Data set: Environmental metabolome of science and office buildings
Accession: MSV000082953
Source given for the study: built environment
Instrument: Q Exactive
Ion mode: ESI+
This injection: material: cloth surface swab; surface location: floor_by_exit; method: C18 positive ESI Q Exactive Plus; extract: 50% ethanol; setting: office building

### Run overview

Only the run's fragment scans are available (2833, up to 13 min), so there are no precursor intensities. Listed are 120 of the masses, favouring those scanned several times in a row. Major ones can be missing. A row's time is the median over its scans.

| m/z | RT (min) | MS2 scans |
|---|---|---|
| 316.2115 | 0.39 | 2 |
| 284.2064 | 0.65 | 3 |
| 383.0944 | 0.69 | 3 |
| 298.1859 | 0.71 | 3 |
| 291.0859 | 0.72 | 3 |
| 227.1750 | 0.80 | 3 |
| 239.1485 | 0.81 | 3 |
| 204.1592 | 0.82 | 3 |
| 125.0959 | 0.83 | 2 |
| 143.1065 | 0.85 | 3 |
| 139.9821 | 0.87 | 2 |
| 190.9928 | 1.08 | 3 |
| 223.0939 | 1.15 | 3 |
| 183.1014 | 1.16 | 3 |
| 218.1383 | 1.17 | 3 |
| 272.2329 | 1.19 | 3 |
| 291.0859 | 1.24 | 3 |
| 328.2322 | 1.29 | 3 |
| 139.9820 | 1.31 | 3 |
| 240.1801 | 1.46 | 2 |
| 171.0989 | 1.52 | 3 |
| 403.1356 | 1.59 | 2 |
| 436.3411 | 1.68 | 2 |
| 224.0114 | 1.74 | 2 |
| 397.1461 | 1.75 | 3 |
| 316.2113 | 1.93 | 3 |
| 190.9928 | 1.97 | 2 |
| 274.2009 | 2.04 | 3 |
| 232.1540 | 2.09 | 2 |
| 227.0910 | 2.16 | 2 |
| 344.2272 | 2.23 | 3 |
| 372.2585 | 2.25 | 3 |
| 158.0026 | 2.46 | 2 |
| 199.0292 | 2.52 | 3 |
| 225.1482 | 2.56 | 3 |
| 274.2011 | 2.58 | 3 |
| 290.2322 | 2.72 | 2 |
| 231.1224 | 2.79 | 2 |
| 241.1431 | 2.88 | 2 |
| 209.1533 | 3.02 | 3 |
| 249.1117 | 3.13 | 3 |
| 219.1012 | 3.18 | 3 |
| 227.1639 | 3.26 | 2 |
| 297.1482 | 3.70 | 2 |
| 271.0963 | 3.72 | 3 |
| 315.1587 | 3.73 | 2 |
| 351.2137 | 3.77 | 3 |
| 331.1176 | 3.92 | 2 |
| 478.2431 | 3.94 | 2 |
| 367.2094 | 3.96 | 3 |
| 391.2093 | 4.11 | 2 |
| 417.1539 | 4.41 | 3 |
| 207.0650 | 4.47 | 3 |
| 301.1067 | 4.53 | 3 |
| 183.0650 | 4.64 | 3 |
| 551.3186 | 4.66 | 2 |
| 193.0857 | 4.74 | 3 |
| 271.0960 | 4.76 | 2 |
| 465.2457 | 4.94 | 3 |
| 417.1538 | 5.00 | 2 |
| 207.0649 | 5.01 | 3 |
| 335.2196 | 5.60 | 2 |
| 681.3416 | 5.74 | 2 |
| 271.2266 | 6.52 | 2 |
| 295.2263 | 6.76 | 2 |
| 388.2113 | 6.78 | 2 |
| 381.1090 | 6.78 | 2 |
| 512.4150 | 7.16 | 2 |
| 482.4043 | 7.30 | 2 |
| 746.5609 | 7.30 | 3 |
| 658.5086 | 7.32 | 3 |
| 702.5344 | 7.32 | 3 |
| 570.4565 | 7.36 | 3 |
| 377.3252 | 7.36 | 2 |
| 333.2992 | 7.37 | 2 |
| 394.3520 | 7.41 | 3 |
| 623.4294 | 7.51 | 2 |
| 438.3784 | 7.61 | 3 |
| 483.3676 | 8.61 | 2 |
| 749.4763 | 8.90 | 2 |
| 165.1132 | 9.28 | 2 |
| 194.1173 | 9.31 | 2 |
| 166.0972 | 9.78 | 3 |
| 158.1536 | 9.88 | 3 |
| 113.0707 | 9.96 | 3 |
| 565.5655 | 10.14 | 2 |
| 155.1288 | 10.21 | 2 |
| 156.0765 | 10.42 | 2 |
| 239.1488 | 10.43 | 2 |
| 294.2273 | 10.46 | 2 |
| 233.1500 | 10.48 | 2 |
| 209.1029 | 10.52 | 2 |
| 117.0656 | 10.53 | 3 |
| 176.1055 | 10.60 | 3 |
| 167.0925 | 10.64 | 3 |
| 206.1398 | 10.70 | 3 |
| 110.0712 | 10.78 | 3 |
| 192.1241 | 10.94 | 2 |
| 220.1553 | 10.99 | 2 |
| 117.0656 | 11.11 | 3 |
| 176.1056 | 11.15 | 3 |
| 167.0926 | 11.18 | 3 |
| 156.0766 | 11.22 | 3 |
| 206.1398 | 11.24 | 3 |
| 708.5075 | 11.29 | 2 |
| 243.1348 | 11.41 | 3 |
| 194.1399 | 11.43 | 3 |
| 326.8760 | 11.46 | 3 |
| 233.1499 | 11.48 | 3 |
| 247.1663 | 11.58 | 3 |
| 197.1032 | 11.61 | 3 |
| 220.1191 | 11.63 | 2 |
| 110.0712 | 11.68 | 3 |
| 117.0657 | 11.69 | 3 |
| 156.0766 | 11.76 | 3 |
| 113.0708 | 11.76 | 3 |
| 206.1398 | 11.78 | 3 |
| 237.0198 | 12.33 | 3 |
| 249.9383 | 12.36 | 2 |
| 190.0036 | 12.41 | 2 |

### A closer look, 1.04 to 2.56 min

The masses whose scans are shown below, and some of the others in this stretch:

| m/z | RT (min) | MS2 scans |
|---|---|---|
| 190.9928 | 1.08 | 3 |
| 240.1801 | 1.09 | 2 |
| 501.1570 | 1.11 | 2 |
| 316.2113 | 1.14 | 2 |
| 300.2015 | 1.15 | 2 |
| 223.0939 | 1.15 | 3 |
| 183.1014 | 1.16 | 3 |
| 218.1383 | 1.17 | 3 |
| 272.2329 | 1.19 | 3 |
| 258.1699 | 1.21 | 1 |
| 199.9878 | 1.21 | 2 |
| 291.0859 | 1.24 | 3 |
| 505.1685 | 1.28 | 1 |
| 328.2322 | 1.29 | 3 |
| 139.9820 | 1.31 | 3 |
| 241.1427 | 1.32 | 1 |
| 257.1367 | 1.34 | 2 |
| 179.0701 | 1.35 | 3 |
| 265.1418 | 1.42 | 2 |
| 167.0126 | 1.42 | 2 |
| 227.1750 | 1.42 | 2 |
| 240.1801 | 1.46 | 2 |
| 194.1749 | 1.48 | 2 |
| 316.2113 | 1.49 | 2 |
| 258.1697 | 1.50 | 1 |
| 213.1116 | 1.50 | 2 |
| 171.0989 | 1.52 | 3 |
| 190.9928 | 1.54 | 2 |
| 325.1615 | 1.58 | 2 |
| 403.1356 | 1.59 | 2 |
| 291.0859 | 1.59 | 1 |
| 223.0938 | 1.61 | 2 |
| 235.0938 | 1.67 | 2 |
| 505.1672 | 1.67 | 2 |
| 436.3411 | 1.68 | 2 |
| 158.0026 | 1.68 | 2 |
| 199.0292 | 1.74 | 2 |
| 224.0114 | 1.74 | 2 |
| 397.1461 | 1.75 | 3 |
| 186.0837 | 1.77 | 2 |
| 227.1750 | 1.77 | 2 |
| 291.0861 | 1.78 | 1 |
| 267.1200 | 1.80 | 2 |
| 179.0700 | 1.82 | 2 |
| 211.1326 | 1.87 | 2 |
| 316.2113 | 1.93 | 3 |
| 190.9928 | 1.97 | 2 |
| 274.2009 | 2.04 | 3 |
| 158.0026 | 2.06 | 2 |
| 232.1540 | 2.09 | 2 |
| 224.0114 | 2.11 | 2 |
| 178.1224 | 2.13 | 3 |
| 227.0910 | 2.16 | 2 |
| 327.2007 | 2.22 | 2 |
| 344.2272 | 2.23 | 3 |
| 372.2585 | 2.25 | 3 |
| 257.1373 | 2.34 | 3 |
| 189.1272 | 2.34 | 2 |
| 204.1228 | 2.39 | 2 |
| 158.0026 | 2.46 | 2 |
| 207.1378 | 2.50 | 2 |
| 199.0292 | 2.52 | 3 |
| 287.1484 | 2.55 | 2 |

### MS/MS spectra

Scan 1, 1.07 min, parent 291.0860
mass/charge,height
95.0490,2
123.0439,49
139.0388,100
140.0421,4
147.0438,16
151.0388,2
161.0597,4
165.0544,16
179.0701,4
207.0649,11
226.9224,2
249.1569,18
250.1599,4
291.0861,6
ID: Level 2: epicatechin | C15H14O6 | [M+H]+ | Oc1cc(O)c2c(c1)OC(c1ccc(O)c(O)c1)C(O)C2 Could also be 3`,4,4`,5,7-Pentahydroxyflavan (Oc1cc(O)c2c(c1)OC(c1ccc(O)c(O)c1)CC2O).
Peak formulas, by exact mass:
291.0861 precursor
207.0649 C11H11O4+ (C4H4O2 lost)
179.0701 C10H11O3+
165.0544 C9H9O3+
161.0597 C10H9O2+
151.0388 C8H7O3+
147.0438 C9H7O2+
139.0388 C7H7O3+
123.0439 C7H7O2+
95.0490 C6H7O+

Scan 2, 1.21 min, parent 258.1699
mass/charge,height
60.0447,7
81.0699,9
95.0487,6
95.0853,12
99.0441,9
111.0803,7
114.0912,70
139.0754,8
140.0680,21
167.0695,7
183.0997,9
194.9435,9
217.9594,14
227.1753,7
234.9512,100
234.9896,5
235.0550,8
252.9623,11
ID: Ion formula probably C13H24NO4+. Much of the strong signal is not assigned to this ion.

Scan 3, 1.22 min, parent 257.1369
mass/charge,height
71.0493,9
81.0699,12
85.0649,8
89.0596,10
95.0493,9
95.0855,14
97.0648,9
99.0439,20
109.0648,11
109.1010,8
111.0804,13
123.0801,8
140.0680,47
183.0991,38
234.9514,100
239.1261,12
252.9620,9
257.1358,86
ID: Precursor loses H2O to 239.1261. Low-mass fragments fit 123.0801 C8H11O+, 111.0804 C7H11O+, 109.1010 C8H13+, 109.0648 C7H9O+, 99.0439 C5H7O2+, 97.0648 C6H9O+, 95.0855 C7H11+, 95.0493 C6H7O+, 89.0596 C4H9O2+, 85.0649 C5H9O+, 81.0699 C6H9+, 71.0493 C4H7O+. No formula scored well. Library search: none.

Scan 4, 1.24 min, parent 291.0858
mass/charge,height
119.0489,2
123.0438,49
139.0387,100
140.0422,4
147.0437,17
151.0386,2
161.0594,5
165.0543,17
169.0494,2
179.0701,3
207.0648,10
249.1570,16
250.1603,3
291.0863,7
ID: Level 2: epicatechin | C15H14O6 | [M+H]+ | Oc1cc(O)c2c(c1)OC(c1ccc(O)c(O)c1)C(O)C2 Ambiguous: 3`,4,4`,5,7-Pentahydroxyflavan (Oc1cc(O)c2c(c1)OC(c1ccc(O)c(O)c1)CC2O) fits too.
Peak formulas, by exact mass:
291.0863 precursor
207.0648 C11H11O4+ (C4H4O2 lost)
179.0701 C10H11O3+
169.0494 C8H9O4+
165.0543 C9H9O3+
161.0594 C10H9O2+
151.0386 C8H7O3+
147.0437 C9H7O2+
139.0387 C7H7O3+
123.0438 C7H7O2+
119.0489 C8H7O+

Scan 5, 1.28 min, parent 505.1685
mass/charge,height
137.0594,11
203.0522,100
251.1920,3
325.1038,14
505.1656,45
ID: Tentatively Hovetrichoside A, COc1cc(C(CO)C(OC2OC(CO)C(O)C(O)C2O)c2ccc(O)c(OC)c2)ccc1O or a related isomer (C23H30O11, [M+Na]+). Class: Stilbenes.
Peak formulas, by exact mass:
505.1656 precursor
325.1038 C17H18NaO5+
203.0522 C6H12NaO6+
137.0594 C8H9O2+

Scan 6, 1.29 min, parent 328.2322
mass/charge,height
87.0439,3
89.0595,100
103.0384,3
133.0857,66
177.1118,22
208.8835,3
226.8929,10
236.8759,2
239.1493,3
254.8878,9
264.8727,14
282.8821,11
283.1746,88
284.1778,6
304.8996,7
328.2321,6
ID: [M+NH4]+ of C14H30O7; best candidate, uncertain: CCOCCOCCOCCOCCOCCOCCO. Class: Organooxygen compounds.
Peak formulas, by exact mass:
328.2321 precursor
283.1746 C12H27O7+ (C2H7N lost)
177.1118 C8H17O4+
133.0857 C6H13O3+
89.0595 C4H9O2+
Structure candidates for C14H30O7 [M+NH4]+, most likely first:
61% CCOCCOCCOCCOCCOCCOCCO
39% other

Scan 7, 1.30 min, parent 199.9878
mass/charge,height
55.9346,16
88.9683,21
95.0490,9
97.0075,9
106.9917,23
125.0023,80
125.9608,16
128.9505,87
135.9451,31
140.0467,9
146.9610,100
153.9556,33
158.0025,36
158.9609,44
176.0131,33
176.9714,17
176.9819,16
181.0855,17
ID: Likely iron adduct ion: FeC5H8N2O3+.

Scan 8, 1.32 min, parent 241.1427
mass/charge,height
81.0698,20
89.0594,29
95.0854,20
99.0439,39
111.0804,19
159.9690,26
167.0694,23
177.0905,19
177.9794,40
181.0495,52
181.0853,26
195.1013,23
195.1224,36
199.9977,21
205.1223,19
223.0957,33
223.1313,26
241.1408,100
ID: Precursor loses H2O to 223.1313, 2 H2O to 205.1223, C2H6O to 195.1013, C6H10O4 to 95.0854. Low-mass fragments fit 111.0804 C7H11O+, 99.0439 C5H7O2+, 95.0854 C7H11+, 89.0594 C4H9O2+, 81.0698 C6H9+. Commonly read as 89.0594 (polyethylene glycol unit), though other structures fit. No formula scored well. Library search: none.

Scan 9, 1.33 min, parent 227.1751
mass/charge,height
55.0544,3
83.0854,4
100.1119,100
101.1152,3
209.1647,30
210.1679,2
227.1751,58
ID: Composition C12H23N2O2+; not identified further.
Peak formulas, by exact mass:
227.1751 precursor
209.1647 C12H21N2O+ (H2O lost)
100.1119 C6H14N+
83.0854 C6H11+

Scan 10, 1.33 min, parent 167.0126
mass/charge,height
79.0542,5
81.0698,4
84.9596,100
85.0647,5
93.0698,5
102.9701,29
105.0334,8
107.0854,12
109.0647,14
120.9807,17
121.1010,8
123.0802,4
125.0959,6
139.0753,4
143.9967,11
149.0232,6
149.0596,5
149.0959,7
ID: Likely inorganic or metal-containing ion. A better scan would help confirm this.

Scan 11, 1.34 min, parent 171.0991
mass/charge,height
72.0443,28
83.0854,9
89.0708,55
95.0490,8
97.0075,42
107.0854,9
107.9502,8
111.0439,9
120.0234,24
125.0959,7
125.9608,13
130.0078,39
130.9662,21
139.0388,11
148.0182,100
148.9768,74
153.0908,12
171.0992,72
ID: Low-mass fragments fit 111.0439 C6H7O2+, 95.0490 C6H7O+. No formula scored well. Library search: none.

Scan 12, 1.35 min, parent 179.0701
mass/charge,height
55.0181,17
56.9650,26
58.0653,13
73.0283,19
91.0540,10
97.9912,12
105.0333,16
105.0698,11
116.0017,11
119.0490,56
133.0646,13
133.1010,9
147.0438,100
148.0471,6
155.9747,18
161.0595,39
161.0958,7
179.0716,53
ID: Precursor loses H2O to 161.0595, CH4O to 147.0438, CH2O2 to 133.0646, C2H4O2 to 119.0490. Low-mass fragments fit 105.0698 C8H9+, 91.0540 C7H7+, 73.0283 C3H5O2+, 58.0653 C3H8N+, 55.0181 C3H3O+. No formula scored well. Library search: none.

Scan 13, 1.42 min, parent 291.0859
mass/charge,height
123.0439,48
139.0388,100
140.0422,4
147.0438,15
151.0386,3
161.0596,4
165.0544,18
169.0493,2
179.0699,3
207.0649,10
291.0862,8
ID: epicatechin, C15H14O6, [M+H]+, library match (level 2). SMILES c1(O)cc(O)cc2c1CC(O)C(c1ccc(O)c(O)c1)O2 Alternative with the same formula: 3`,4,4`,5,7-Pentahydroxyflavan (Oc1cc(O)c2c(c1)OC(c1ccc(O)c(O)c1)CC2O).
Peak formulas, by exact mass:
291.0862 precursor
207.0649 C11H11O4+ (C4H4O2 lost)
179.0699 C10H11O3+
169.0493 C8H9O4+
165.0544 C9H9O3+
161.0596 C10H9O2+
151.0386 C8H7O3+
147.0438 C9H7O2+
139.0388 C7H7O3+
123.0439 C7H7O2+

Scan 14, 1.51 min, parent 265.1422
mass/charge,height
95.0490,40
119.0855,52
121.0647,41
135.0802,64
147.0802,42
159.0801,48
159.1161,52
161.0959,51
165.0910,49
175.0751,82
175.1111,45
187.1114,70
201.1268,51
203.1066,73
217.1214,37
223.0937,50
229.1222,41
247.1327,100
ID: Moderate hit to Burrodin, C=C1C(=O)OC2CC(C)C3C(O)CC(=O)C3(C)CC12; C15H20O4 as [M+H]+. The formula is firmer than the structure. Belongs to Prenol lipids.
Peak formulas, by exact mass:
247.1327 C15H19O3+ (H2O lost)
229.1222 C15H17O2+ (2 H2O lost)
203.1066 C13H15O2+ (C2H6O2 lost)
201.1268 C14H17O+ (CH2O2 + H2O lost)
187.1114 C13H15O+ (C2H6O3 lost)
175.1111 C12H15O+ (C3H6O3 lost)
159.1161 C12H15+
159.0801 C11H11O+
135.0802 C9H11O+
121.0647 C8H9O+
119.0855 C9H11+
95.0490 C6H7O+

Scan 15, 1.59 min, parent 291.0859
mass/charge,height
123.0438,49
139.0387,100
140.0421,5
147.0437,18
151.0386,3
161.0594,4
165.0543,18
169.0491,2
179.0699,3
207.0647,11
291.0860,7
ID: Neutral formula C15H14O6 ([M+H]+); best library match epicatechin, SMILES c1(O)cc(C2Oc3cc(O)cc(O)c3CC2O)ccc1O. The spectrum does not separate it from 3`,4,4`,5,7-Pentahydroxyflavan (Oc1cc(O)c2c(c1)OC(c1ccc(O)c(O)c1)CC2O).
Peak formulas, by exact mass:
291.0860 precursor
207.0647 C11H11O4+ (C4H4O2 lost)
179.0699 C10H11O3+
169.0491 C8H9O4+
165.0543 C9H9O3+
161.0594 C10H9O2+
151.0386 C8H7O3+
147.0437 C9H7O2+
139.0387 C7H7O3+
123.0438 C7H7O2+

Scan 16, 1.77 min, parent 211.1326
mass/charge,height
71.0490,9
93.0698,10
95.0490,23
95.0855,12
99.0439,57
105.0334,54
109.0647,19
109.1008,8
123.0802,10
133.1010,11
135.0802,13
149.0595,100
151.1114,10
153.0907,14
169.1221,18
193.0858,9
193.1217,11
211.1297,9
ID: Composition C12H19O3+; not identified further.
Peak formulas, by exact mass:
193.1217 C12H17O2+ (H2O lost)
169.1221 C10H17O2+ (C2H2O lost)
153.0907 C9H13O2+ (C3H6O lost)
151.1114 C10H15O+ (C2H4O2 lost)
149.0595 C9H9O2+
135.0802 C9H11O+ (C3H8O2 lost)
133.1010 C10H13+ (C2H6O3 lost)
123.0802 C8H11O+ (C4H8O2 lost)
109.1008 C8H13+
109.0647 C7H9O+
105.0334 C7H5O+
99.0439 C5H7O2+
95.0855 C7H11+
95.0490 C6H7O+
93.0698 C7H9+
71.0490 C4H7O+

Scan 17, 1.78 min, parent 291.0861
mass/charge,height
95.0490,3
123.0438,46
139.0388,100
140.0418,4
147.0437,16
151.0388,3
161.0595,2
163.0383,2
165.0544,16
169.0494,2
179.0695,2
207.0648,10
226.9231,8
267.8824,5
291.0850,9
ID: [M+H]+, C15H14O6, Oc1cc(O)c2c(c1)OC(c1ccc(O)c(O)c1)C(O)C2, epicatechin [level 2] Alternative with the same formula: 3`,4,4`,5,7-Pentahydroxyflavan (Oc1cc(O)c2c(c1)OC(c1ccc(O)c(O)c1)CC2O).
Peak formulas, by exact mass:
291.0850 precursor
207.0648 C11H11O4+ (C4H4O2 lost)
179.0695 C10H11O3+
169.0494 C8H9O4+
165.0544 C9H9O3+
163.0383 C9H7O3+
161.0595 C10H9O2+
151.0388 C8H7O3+
147.0437 C9H7O2+
139.0388 C7H7O3+
123.0438 C7H7O2+
95.0490 C6H7O+

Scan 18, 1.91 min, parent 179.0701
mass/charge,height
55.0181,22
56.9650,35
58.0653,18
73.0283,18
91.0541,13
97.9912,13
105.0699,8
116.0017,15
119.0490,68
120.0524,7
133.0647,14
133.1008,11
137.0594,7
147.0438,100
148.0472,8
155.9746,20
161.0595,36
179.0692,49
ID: C10H11O3+; most likely C10H10O3 as [M+H]+. No structure assigned.
Peak formulas, by exact mass:
179.0692 precursor
161.0595 C10H9O2+ (H2O lost)
147.0438 C9H7O2+ (CH4O lost)
137.0594 C8H9O2+ (C2H2O lost)
133.0647 C9H9O+ (CH2O2 lost)
119.0490 C8H7O+ (C2H4O2 lost)
105.0699 C8H9+ (C2H2O3 lost)
91.0541 C7H7+ (C3H4O3 lost)
73.0283 C3H5O2+
55.0181 C3H3O+
Structure candidates for C10H10O3 [M+H]+, most likely first:
16% Coniferyl aldehyde, COc1cc(C=CC=O)ccc1O
5% 3-(3-hydroxy-4-methoxyphenyl)prop-2-enal, COc1ccc(C=CC=O)cc1O
5% Methyl 4-hydroxycinnamate, COC(=O)C=Cc1ccc(O)cc1
74% other

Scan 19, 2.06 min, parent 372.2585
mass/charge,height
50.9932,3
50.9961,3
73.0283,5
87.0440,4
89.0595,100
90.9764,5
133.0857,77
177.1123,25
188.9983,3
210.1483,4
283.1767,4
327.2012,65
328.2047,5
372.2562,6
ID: C16H38NO8+; most likely C16H34O8 as [M+NH4]+. No structure assigned. Class: Organooxygen compounds.
Peak formulas, by exact mass:
372.2562 precursor
327.2012 C14H31O8+ (C2H7N lost)
177.1123 C8H17O4+
133.0857 C6H13O3+
89.0595 C4H9O2+
73.0283 C3H5O2+
Structure candidates for C16H34O8 [M+NH4]+, most likely first:
20% CCOCCOCCOCCOCCOCCOCCOCCO
80% other

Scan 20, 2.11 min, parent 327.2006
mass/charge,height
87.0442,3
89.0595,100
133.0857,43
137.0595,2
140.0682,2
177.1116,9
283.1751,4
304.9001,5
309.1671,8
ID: heptaethylene glycol, OCCOCCOCCOCCOCCOCCOCCO; C14H30O8, [M+H]+. No standard was run. Class: Organooxygen compounds.
Peak formulas, by exact mass:
283.1751 C12H27O7+ (C2H4O lost)
177.1116 C8H17O4+ (piece *CCOCCOCCOCCO)
133.0857 C6H13O3+ (piece *CCOCCOCCO)
89.0595 C4H9O2+ (piece *CCOCCO)
Structure candidates for C14H30O8 [M+H]+, most likely first:
97% heptaethylene glycol, OCCOCCOCCOCCOCCOCCOCCO
3% other

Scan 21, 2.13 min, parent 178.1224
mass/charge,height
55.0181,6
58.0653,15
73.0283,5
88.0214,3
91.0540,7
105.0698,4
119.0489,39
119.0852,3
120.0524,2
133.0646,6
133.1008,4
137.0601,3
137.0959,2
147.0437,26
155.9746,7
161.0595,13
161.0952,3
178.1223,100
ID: Composition C11H16NO+; not identified further.
Peak formulas, by exact mass:
178.1223 precursor
161.0952 C11H13O+ (NH3 lost)
137.0959 C9H13O+ (C2H3N lost)
133.1008 C10H13+ (CH3NO lost)
133.0646 C9H9O+ (C2H7N lost)
119.0852 C9H11+ (C2H5NO lost)
119.0489 C8H7O+ (C3H9N lost)
105.0698 C8H9+ (C3H7NO lost)
91.0540 C7H7+ (C4H9NO lost)
58.0653 C3H8N+
55.0181 C3H3O+
Structure candidates for C11H16NO [M]+, most likely first:
33% trimethyl(phenacyl)azanium, C[N+](C)(C)CC(=O)c1ccccc1
67% other

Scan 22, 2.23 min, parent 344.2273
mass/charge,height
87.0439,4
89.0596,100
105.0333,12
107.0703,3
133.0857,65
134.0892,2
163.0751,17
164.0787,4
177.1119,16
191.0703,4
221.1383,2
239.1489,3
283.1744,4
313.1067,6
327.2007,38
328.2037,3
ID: Comes out with scan 20, and together they fit one molecule, C14H30O8, as [M+H]+ there and [M+NH4]+ here. heptaethylene glycol, OCCOCCOCCOCCOCCOCCOCCO; C14H30O8, [M+NH4]+. No standard was run. Class: Organooxygen compounds.
Peak formulas, by exact mass:
327.2007 C14H31O8+ (NH3 lost)
177.1119 C8H17O4+ (piece *CCOCCOCCOCCO)
163.0751 C10H11O2+
133.0857 C6H13O3+ (piece *CCOCCOCCO)
105.0333 C7H5O+
89.0596 C4H9O2+ (piece *CCOCCO)
Structure candidates for C14H30O8 [M+NH4]+, most likely first:
95% heptaethylene glycol, OCCOCCOCCOCCOCCOCCOCCO
5% other

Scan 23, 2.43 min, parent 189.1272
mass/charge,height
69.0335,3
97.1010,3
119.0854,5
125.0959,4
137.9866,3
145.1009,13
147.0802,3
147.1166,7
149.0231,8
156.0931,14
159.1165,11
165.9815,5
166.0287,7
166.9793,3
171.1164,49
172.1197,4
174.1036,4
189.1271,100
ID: Composition C13H17O+; not identified further.
Peak formulas, by exact mass:
189.1271 precursor
171.1164 C13H15+ (H2O lost)
159.1165 C12H15+ (CH2O lost)
156.0931 C12H12+•
147.1166 C11H15+ (C2H2O lost)
147.0802 C10H11O+ (C3H6 lost)
145.1009 C11H13+ (C2H4O lost)
125.0959 C8H13O+ (C5H4 lost)
119.0854 C9H11+ (C4H6O lost)
97.1010 C7H13+ (C6H4O lost)
69.0335 C4H5O+

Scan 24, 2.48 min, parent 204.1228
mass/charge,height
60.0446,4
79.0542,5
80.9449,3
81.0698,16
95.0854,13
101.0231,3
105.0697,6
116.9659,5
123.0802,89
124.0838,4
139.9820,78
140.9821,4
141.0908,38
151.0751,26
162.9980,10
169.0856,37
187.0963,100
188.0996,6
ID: C9H18NO4+; most likely C9H14O4 as [M+NH4]+. No structure assigned.
Peak formulas, by exact mass:
187.0963 C9H15O4+ (NH3 lost)
169.0856 C9H13O3+ (H2O + NH3 lost)
151.0751 C9H11O2+ (2 H2O + NH3 lost)
141.0908 C8H13O2+ (CH5NO2 lost)
123.0802 C8H11O+
105.0697 C8H9+
95.0854 C7H11+
81.0698 C6H9+
79.0542 C6H7+

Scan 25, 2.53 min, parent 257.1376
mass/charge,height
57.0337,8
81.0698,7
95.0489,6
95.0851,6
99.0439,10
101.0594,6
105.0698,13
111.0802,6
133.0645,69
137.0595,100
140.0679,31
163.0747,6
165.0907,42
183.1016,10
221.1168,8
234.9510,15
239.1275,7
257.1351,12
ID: Ion formula probably C13H21O5+.
Peak formulas, by exact mass:
257.1351 precursor
239.1275 C13H19O4+ (H2O lost)
221.1168 C13H17O3+ (2 H2O lost)
183.1016 C10H15O3+ (C3H6O2 lost)
165.0907 C10H13O2+ (C3H8O3 lost)
163.0747 C10H11O2+
137.0595 C8H9O2+
133.0645 C9H9O+
111.0802 C7H11O+
105.0698 C8H9+
101.0594 C5H9O2+
99.0439 C5H7O2+
95.0851 C7H11+
95.0489 C6H7O+
81.0698 C6H9+
57.0337 C3H5O+
Structure candidates for C13H20O5 [M+H]+, most likely first:
42% 2-[4-(3-Hydroxypropyl)-2-methoxyphenoxy]-1,3-propanediol, COc1cc(CCCO)ccc1OC(CO)CO
58% other

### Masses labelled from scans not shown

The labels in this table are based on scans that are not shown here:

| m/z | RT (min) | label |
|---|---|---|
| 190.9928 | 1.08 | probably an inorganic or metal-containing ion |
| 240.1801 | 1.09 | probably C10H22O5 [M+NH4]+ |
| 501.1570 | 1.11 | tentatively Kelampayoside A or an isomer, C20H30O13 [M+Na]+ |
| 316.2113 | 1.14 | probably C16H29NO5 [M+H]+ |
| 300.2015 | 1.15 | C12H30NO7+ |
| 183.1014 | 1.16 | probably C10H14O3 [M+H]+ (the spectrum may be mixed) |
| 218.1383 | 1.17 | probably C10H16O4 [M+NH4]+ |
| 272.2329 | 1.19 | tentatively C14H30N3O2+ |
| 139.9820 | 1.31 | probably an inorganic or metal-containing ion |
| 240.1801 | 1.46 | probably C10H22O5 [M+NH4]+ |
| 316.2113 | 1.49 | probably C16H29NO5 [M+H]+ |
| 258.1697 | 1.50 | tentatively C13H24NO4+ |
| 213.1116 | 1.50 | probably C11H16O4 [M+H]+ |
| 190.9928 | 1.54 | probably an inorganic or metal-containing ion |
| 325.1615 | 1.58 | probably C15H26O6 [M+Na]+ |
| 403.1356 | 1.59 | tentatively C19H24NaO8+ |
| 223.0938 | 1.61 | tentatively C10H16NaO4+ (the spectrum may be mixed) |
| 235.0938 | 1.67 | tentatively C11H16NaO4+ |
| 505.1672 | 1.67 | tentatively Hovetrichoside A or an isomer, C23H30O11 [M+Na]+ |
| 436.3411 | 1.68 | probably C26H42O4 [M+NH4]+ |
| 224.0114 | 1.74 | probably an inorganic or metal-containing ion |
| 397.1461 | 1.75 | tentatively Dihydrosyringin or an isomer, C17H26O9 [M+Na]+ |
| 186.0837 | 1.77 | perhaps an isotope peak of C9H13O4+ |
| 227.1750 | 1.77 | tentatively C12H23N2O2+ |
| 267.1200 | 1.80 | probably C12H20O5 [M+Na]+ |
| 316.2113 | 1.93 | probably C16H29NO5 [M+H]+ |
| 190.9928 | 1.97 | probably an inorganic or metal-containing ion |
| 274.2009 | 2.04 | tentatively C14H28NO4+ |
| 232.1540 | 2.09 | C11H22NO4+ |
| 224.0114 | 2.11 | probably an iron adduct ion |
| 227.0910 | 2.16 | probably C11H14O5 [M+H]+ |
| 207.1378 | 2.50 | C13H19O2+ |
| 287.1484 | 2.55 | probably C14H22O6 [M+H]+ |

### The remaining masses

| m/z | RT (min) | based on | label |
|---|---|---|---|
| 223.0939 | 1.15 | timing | probably [M+Na]+ of the molecule that gives 218.1383 (C10H16O4) |
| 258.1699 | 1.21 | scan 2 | tentatively C13H24NO4+ (the spectrum may be mixed) |
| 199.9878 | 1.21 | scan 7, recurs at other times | probably an iron adduct ion (perhaps background, or a peak's tail) |
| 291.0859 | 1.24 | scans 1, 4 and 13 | putatively epicatechin or an isomer, C15H14O6 [M+H]+ |
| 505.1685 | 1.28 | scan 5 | tentatively Hovetrichoside A or an isomer, C23H30O11 [M+Na]+ |
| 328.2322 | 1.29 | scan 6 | tentatively CCOCCOCCOCCOCCOCCOCCO, C14H30O7 [M+NH4]+, usually a lab contaminant |
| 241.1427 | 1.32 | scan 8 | unknown |
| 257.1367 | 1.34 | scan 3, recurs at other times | unknown (perhaps background, or a peak's tail) |
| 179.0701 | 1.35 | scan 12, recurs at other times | unknown (perhaps background, or a peak's tail) |
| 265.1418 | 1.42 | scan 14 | tentatively Burrodin or an isomer, C15H20O4 [M+H]+ |
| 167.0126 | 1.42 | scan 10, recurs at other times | probably an inorganic or metal-containing ion (perhaps background, or a peak's tail) |
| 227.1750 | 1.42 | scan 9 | C12H23N2O2+ |
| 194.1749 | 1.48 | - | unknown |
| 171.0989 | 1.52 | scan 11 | unknown |
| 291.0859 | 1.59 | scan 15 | putatively epicatechin or an isomer, C15H14O6 [M+H]+ |
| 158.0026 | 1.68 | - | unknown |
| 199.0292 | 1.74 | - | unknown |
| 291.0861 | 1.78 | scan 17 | putatively epicatechin or an isomer, C15H14O6 [M+H]+ |
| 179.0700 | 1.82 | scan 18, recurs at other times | probably C10H10O3 [M+H]+ (perhaps background, or a peak's tail) |
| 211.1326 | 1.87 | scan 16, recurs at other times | C12H19O3+ (perhaps background, or a peak's tail) |
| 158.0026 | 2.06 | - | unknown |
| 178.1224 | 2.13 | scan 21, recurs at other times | C11H16NO+ (perhaps background, or a peak's tail) |
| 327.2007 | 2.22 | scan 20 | heptaethylene glycol, C14H30O8 [M+H]+, usually a lab contaminant |
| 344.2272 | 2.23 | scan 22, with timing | probably [M+NH4]+ of the molecule that gives 327.2007 (heptaethylene glycol), usually a lab contaminant |
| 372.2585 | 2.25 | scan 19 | probably C16H34O8 [M+NH4]+, in a PEG-type series, so probably a contaminant |
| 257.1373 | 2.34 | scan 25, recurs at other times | tentatively C13H21O5+ (perhaps background, or a peak's tail) |
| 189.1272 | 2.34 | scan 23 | C13H17O+ |
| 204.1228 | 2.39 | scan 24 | probably C9H14O4 [M+NH4]+ |
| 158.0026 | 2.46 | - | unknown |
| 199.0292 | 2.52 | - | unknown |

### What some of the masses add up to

- At 1.17 min, 2 masses probably come from one molecule, C10H16O4: 218.1383 [M+NH4]+ and 223.0939 [M+Na]+.
- At 2.22 min, 2 masses probably come from one molecule, heptaethylene glycol (C14H30O8), usually a lab contaminant: 327.2007 [M+H]+ and 344.2272 [M+NH4]+.